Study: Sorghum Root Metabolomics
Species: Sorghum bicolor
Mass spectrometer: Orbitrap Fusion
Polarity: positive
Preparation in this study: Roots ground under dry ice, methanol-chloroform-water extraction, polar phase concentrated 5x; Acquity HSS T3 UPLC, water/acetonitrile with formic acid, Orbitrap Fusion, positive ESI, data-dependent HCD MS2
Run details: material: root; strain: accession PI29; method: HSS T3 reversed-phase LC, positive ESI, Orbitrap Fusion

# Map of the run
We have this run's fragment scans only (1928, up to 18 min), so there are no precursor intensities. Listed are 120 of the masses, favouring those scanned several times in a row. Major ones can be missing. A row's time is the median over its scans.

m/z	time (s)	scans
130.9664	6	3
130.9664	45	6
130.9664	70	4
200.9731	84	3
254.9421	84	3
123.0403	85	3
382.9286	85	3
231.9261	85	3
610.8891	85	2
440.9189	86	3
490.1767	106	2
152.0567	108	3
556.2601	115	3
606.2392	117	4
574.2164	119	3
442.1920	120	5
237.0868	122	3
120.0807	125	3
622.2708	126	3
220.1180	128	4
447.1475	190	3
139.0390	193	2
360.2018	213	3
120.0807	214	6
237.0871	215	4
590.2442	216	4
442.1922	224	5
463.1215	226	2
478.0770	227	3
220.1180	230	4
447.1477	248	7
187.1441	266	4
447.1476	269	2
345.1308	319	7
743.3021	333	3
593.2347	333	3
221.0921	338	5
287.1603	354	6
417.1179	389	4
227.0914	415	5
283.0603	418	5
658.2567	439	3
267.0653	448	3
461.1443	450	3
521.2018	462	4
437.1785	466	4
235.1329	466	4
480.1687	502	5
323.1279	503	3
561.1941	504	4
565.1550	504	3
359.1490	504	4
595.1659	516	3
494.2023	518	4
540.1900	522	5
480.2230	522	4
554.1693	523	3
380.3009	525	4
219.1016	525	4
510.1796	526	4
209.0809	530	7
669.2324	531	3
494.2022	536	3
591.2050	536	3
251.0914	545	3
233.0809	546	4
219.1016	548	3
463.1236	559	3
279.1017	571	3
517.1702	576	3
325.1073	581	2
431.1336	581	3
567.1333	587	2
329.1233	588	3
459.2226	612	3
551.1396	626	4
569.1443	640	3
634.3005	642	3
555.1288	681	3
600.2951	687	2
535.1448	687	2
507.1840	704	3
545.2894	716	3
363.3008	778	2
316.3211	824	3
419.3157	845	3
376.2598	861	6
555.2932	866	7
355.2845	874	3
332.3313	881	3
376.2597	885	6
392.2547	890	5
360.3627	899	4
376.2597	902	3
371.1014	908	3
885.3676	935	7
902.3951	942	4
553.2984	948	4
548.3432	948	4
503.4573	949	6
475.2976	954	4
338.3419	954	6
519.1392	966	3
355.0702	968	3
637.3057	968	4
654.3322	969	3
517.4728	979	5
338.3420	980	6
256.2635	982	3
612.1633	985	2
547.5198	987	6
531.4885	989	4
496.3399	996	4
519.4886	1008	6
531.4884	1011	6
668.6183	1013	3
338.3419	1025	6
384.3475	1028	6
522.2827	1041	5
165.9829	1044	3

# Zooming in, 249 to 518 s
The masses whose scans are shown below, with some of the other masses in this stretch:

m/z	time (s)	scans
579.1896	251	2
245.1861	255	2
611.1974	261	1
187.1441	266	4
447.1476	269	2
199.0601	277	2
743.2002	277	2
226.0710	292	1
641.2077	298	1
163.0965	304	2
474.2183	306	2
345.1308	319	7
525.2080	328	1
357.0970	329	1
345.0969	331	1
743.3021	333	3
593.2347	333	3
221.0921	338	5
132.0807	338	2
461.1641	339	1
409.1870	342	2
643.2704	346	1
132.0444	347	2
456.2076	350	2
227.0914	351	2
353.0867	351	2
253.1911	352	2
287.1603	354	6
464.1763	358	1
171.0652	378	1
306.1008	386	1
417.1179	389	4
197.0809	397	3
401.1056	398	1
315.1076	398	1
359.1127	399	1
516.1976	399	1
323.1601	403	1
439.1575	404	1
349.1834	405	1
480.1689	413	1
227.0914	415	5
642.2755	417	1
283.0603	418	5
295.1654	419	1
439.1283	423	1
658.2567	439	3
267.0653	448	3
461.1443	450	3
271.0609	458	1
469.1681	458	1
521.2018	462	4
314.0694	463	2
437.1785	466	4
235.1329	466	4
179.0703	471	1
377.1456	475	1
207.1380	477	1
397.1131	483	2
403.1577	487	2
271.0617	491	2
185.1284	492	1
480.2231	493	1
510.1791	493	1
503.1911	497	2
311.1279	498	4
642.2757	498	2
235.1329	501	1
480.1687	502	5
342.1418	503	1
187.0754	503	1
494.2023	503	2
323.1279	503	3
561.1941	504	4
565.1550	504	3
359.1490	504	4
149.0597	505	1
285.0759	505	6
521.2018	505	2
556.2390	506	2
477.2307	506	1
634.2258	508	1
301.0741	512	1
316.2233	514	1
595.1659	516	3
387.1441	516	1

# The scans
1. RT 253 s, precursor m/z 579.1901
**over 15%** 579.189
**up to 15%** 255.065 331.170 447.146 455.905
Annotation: Ion formula probably C22H36NaO16+. (p = 0.62)

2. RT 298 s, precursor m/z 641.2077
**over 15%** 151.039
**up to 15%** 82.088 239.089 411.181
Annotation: Ion formula C29H37O16+; adduct and structure open. (p = 0.95) Class: Tannins.

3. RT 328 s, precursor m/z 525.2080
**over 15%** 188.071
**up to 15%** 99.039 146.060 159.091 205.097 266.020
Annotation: Formula candidates: C24H33N2O11+, score 0.61. Under C24H33N2O11+: fragments: 188.071 C11H10NO2+, 146.060 C9H8NO+.

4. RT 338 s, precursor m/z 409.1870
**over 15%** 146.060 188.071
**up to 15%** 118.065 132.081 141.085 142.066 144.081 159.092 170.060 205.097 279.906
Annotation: Ion formula C22H25N4O4+; adduct and structure open. (p = 0.99) Class: Indoles and derivatives.

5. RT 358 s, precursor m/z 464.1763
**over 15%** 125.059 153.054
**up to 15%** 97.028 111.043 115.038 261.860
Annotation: Peaks explained: 153.054 C8H9O3+, 125.059 C7H9O2+. C19H30NO12+; most likely C19H26O12 as [M+NH4]+. No structure assigned. (p = 0.99). Class: Organooxygen compounds.
Structure candidates for C19H26O12 [M+NH4]+, most likely first: COc1cc(C=O)ccc1OC1OC(COC2OCC(O)C(O)C2O)C(O)C(O)C1O (in silico), p=15% | Bretschneideroside a, COc1cc(C=O)ccc1OC1OC(COC2OCC(O)(CO)C2O)C(O)C(O)C1O, p=6% | something else, p=79%

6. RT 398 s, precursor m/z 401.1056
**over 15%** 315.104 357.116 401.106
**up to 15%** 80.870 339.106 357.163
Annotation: Ion formula C15H22NaO11+; adduct and structure open.

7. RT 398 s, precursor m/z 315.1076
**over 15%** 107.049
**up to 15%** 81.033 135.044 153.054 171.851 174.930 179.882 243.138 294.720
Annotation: C14H19O8+; most likely C14H18O8 as [M+H]+. No structure assigned. (p = 0.72)

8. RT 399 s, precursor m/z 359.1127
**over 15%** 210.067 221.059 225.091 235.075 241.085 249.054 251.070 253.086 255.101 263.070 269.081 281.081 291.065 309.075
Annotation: C19H19O7+; most likely C19H18O7 as [M+H]+. No structure assigned. (p = 0.97)

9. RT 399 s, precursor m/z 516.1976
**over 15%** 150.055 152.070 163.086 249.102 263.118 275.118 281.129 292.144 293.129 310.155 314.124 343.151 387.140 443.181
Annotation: C25H30N3O9+; most likely C25H29N3O9 as [M+H]+. No structure assigned. (p = 0.87).
Structure candidates for C25H29N3O9 [M+H]+, most likely first: Cc1ncc(COC2OC(CO)C(O)C(O)C2O)c(C2NC(C(=O)O)Cc3c2[nH]c2ccccc32)c1O (in silico), p=21% | something else, p=79%

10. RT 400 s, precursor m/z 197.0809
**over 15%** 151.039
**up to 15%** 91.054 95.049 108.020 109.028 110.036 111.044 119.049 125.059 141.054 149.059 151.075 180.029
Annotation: Peaks explained: 151.039 C8H7O3+, 141.054 C7H9O3+. Tentatively beta-Hydroxypropiovanillone, COc1cc(C(=O)CCO)ccc1O (C10H12O4, [M+H]+). (p = 0.56). Class: Organooxygen compounds.
Structure candidates for C10H12O4 [M+H]+, most likely first: beta-Hydroxypropiovanillone, COc1cc(C(=O)CCO)ccc1O, p=56% | 3-hydroxy-1-(3-hydroxy-4-methoxyphenyl)propan-1-one, COc1ccc(C(=O)CCO)cc1O, p=3% | something else, p=41%

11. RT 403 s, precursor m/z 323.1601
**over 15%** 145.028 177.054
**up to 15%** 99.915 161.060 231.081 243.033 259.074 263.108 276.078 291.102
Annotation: C16H23N2O5+; most likely C16H22N2O5 as [M+H]+. No structure assigned. (p = 0.83)

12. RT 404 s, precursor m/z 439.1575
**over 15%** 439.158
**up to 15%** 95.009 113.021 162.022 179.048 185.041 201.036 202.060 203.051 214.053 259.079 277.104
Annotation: [M+Na]+ of C19H28O10; a weak lead is COc1cc(C=CCO)ccc1OC(CO)COC1OC(CO)C(O)C(O)C1O or something close to it. (p = 0.50).
Structure candidates for C19H28O10 [M+Na]+, most likely first: COc1cc(C=CCO)ccc1OC(CO)COC1OC(CO)C(O)C(O)C1O, p=41% | something else, p=59%

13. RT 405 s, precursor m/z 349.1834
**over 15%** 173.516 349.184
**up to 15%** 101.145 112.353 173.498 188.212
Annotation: Ion formula C14H30NaO8+; adduct and structure open. Another ion of the same compound would help confirm this.

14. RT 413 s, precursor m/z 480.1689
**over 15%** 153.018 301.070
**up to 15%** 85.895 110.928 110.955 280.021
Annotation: Formula candidates: C23H30NO8S+, score 0.61.

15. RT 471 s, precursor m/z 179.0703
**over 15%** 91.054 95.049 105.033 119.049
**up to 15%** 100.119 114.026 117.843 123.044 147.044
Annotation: Fragments: 105.033 C7H5O+, 95.049 C6H7O+. Ion formula C10H11O3+; adduct and structure open. (p = 1.00)

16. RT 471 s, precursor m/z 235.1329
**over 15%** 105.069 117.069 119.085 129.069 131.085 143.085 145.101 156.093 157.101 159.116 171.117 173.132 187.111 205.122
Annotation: C14H19O3+; most likely C14H18O3 as [M+H]+. No structure assigned. (p = 0.76).
Structure candidates for C14H18O3 [M+H]+, most likely first: Pterosin G, Cc1cc2c(c(C)c1CCO)C(=O)C(CO)C2, p=11% | CC1=CC2CC(C)(C)C(O)C2C2=C1COC2=O, p=4% | something else, p=85%

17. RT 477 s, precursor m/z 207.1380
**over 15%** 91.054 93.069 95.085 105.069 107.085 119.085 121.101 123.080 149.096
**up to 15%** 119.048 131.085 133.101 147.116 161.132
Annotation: Ion formula C13H19O2+; adduct and structure open. (p = 1.00)

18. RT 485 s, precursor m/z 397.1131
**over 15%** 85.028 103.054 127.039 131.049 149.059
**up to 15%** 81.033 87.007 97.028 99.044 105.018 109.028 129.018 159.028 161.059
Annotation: C18H21O10+; most likely C18H20O10 as [M+H]+. No structure assigned. (p = 0.75).
Structure candidates for C18H20O10 [M+H]+, most likely first: O=C(O)CC(=O)OCC1OC(OC(=O)C=Cc2ccccc2)C(O)C(O)C1O (in silico), p=17% | something else, p=83%

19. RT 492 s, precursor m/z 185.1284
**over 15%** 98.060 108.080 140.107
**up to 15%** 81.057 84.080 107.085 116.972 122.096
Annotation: Fragments: 140.107 C8H14NO+, 108.080 C7H10N+, 98.060 C5H8NO+. Ion formula C9H17N2O2+; adduct and structure open. (p = 0.97)

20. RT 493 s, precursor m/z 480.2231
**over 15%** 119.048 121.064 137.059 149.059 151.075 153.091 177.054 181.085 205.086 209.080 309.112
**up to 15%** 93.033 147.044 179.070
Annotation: C24H34NO9+; most likely C24H30O9 as [M+NH4]+. No structure assigned. (p = 0.93)

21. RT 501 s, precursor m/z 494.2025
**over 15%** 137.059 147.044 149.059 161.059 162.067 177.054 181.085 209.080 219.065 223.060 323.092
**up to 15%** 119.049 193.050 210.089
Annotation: C24H32NO10+; most likely C24H28O10 as [M+NH4]+. No structure assigned. (p = 1.00)

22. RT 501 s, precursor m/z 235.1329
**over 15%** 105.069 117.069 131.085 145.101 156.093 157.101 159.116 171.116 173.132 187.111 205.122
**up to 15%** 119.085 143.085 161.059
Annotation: C14H19O3+; most likely C14H18O3 as [M+H]+. No structure assigned. (p = 0.75).
Structure candidates for C14H18O3 [M+H]+, most likely first: Pterosin G, Cc1cc2c(c(C)c1CCO)C(=O)C(CO)C2, p=10% | CC1=CC2CC(C)(C)C(O)C2C2=C1COC2=O, p=4% | something else, p=86%

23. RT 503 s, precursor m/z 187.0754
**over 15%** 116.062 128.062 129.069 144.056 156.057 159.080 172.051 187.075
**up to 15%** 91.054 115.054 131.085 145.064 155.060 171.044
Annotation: Assigned ions: 159.080 C11H11O+, 145.064 C10H9O+, 129.069 C10H9+, 91.054 C7H7+. Ion formula C12H11O2+; adduct and structure open. (p = 1.00)

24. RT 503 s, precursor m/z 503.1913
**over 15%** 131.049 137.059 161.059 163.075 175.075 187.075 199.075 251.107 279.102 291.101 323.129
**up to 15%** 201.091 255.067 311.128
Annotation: Assigned ions: 291.101 C19H15O3+, 163.075 C10H11O2+, 137.059 C8H9O2+. Ion formula C26H31O10+; adduct and structure open. (p = 1.00)

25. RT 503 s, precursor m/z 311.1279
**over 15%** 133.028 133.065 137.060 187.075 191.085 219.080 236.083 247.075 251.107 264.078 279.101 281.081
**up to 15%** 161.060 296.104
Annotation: Ion formula C19H19O4+; adduct and structure open. (p = 1.00)

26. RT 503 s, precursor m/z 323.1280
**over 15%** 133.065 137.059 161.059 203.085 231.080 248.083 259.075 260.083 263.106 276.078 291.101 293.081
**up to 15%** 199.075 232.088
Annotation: Ion formula C20H19O4+; adduct and structure open. (p = 1.00)

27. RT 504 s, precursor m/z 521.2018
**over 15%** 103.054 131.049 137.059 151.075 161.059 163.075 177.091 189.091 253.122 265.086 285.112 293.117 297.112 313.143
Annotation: Fragments: 137.059 C8H9O2+, 131.049 C9H7O+. Ion formula C26H33O11+; adduct and structure open. (p = 1.00)

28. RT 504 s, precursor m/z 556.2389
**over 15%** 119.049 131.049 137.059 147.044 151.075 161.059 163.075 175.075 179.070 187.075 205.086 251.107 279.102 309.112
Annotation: Fragments: 179.070 C10H11O3+, 161.059 C10H9O2+, 151.075 C9H11O2+, 137.059 C8H9O2+. [M+NH4]+ of C26H34O12; a weak lead is COc1cc(C(OC2OC(CO)C(O)C(O)C2O)C(CO)Oc2ccc(C=CCO)cc2OC)ccc1O or something close to it. (p = 0.53)

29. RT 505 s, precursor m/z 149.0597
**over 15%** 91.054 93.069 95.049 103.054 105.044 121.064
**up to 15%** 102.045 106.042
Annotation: Ion formula C9H9O2+; adduct and structure open. (p = 1.00)

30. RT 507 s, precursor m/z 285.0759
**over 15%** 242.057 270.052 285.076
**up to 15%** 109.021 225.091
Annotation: [M+H]+ of C16H12O5; a weak lead is Acacetin, COc1ccc(-c2cc(=O)c3c(O)cc(O)cc3o2)cc1 or something close to it. (p = 0.53).
Structure candidates for C16H12O5 [M+H]+, most likely first: Acacetin, COc1ccc(-c2cc(=O)c3c(O)cc(O)cc3o2)cc1, p=21% | Genkwanin, COc1cc(O)c2c(=O)cc(-c3ccc(O)cc3)oc2c1, p=8% | something else, p=71%

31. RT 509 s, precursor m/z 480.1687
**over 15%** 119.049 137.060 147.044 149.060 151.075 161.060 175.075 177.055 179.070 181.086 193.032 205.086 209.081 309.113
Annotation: Peaks explained: 151.075 C9H11O2+, 137.060 C8H9O2+. Ion formula probably C23H30NO8S+. (p = 0.79)

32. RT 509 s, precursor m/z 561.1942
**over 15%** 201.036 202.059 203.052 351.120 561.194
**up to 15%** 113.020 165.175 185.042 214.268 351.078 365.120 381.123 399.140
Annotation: Appears at about the same time as scan 28, and together they fit one molecule, C26H34O12, as [M+NH4]+ there and [M+Na]+ here. Assigned ions: 351.120 C19H20NaO5+, 203.052 C6H12NaO6+. [M+Na]+ of C26H34O12; a weak lead is COc1cc(C(OC2OC(CO)C(O)C(O)C2O)C(CO)Oc2ccc(C=CCO)cc2OC)ccc1O or something close to it. (p = 0.53). Class: Organooxygen compounds.
Structure candidates for C26H34O12 [M+Na]+, most likely first: COc1cc(C(OC2OC(CO)C(O)C(O)C2O)C(CO)Oc2ccc(C=CCO)cc2OC)ccc1O, p=23% | COc1ccc(C(OC2OC(CO)C(O)C(O)C2O)C(CO)Oc2ccc(C=CCO)cc2OC)cc1O, p=10% | Citrusin A, COc1cc(C=CCO)ccc1OC(CO)C(O)c1ccc(OC2OC(CO)C(O)C(O)C2O)c(OC)c1, p=6% | COc1cc(C(O)C(COC2OC(CO)C(O)C(O)C2O)Oc2ccc(C=CCO)cc2OC)ccc1O, p=5% | something else, p=56%

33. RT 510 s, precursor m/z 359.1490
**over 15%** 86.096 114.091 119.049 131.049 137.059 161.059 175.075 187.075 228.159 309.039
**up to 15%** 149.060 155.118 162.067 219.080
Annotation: By mass alone: 155.118 C8H15N2O+, 137.059 C8H9O2+, 114.091 C6H12NO+, 86.096 C5H12N+. Possible markers: 86.096 (leucine or isoleucine immonium).

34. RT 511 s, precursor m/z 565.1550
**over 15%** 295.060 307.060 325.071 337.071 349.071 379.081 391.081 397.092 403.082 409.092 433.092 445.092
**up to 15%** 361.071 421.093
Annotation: Ion formula C26H29O14+; adduct and structure open.

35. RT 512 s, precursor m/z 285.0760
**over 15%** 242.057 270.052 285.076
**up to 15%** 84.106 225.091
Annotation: [M+H]+ of C16H12O5; a weak lead is Acacetin, COc1ccc(-c2cc(=O)c3c(O)cc(O)cc3o2)cc1 or something close to it. (p = 0.53).
Structure candidates for C16H12O5 [M+H]+, most likely first: Acacetin, COc1ccc(-c2cc(=O)c3c(O)cc(O)cc3o2)cc1, p=21% | Genkwanin, COc1cc(O)c2c(=O)cc(-c3ccc(O)cc3)oc2c1, p=8% | something else, p=71%

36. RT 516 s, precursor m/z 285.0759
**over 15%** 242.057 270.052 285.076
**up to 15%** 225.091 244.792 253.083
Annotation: [M+H]+ of C16H12O5; a weak lead is Acacetin, COc1ccc(-c2cc(=O)c3c(O)cc(O)cc3o2)cc1 or something close to it. (p = 0.52).
Structure candidates for C16H12O5 [M+H]+, most likely first: Acacetin, COc1ccc(-c2cc(=O)c3c(O)cc(O)cc3o2)cc1, p=21% | Genkwanin, COc1cc(O)c2c(=O)cc(-c3ccc(O)cc3)oc2c1, p=8% | something else, p=71%

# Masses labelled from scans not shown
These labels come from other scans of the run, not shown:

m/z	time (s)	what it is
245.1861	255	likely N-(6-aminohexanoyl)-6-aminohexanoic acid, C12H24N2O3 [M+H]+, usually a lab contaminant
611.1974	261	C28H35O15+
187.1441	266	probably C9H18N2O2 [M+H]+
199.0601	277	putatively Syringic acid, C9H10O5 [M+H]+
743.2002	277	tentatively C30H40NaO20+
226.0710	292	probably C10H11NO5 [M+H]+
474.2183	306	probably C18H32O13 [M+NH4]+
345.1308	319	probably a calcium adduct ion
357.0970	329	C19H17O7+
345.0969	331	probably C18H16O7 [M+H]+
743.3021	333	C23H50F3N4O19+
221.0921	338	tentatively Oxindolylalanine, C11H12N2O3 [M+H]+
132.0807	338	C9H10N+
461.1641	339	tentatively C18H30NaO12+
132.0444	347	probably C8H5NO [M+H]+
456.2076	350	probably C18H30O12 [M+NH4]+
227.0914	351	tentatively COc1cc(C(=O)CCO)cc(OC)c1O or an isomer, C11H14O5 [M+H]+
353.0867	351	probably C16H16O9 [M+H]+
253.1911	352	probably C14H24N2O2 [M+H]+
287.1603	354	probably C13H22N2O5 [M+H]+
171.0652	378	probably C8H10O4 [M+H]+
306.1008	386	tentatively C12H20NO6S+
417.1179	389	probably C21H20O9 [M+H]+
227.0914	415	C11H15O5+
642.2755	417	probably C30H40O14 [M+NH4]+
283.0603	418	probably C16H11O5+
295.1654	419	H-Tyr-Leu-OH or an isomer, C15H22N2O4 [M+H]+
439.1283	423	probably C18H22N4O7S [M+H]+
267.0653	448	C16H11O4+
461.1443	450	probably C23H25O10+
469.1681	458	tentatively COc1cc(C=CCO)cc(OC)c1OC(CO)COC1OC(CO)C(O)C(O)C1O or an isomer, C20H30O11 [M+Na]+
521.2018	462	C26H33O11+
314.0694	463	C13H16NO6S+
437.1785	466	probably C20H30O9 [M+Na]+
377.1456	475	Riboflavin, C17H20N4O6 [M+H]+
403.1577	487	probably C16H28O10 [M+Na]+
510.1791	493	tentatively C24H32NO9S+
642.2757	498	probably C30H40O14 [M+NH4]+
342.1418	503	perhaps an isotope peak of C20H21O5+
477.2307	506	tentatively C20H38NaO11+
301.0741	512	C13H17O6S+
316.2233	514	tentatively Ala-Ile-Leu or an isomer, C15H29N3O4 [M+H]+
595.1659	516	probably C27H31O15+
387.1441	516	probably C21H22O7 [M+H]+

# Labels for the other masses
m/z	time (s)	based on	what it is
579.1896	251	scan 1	tentatively C22H36NaO16+
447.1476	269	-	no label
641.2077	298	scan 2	C29H37O16+
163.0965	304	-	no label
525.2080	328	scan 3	no label
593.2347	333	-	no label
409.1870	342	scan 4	C22H25N4O4+
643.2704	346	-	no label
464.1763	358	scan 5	probably C19H26O12 [M+NH4]+
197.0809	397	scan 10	tentatively beta-Hydroxypropiovanillone, C10H12O4 [M+H]+
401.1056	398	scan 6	probably C15H22NaO11+
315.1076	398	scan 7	probably C14H18O8 [M+H]+
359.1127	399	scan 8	probably C19H18O7 [M+H]+
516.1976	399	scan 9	probably C25H29N3O9 [M+H]+
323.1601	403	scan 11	probably C16H22N2O5 [M+H]+
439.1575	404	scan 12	tentatively COc1cc(C=CCO)ccc1OC(CO)COC1OC(CO)C(O)C(O)C1O or an isomer, C19H28O10 [M+Na]+
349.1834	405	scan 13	probably C14H30NaO8+
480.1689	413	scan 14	no label
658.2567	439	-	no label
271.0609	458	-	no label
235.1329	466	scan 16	probably C14H18O3 [M+H]+
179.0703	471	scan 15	C10H11O3+
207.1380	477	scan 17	C13H19O2+
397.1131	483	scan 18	probably C18H20O10 [M+H]+
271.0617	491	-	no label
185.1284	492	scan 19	C9H17N2O2+
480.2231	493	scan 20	probably C24H30O9 [M+NH4]+
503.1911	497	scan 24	C26H31O10+
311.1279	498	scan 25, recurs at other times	C19H19O4+ (perhaps background, or a peak's tail)
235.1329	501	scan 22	probably C14H18O3 [M+H]+
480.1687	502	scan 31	tentatively C23H30NO8S+
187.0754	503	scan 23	C12H11O2+
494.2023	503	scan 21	probably C24H28O10 [M+NH4]+
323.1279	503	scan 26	C20H19O4+
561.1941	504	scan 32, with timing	probably [M+Na]+ of the molecule that gives 556.2390 (C26H34O12)
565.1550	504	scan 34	probably C26H29O14+
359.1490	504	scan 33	no label
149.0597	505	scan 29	C9H9O2+
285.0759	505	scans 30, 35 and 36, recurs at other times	tentatively Acacetin or an isomer, C16H12O5 [M+H]+ (perhaps background, or a peak's tail)
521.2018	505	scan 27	C26H33O11+
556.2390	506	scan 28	tentatively COc1cc(C(OC2OC(CO)C(O)C(O)C2O)C(CO)Oc2ccc(C=CCO)cc2OC)ccc1O or an isomer, C26H34O12 [M+NH4]+
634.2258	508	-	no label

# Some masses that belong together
- At 506 s, 2 masses probably come from one molecule, tentatively COc1cc(C(OC2OC(CO)C(O)C(O)C2O)C(CO)Oc2ccc(C=CCO)cc2OC)ccc1O or an isomer (C26H34O12): 556.2390 [M+NH4]+ and 561.1941 [M+Na]+.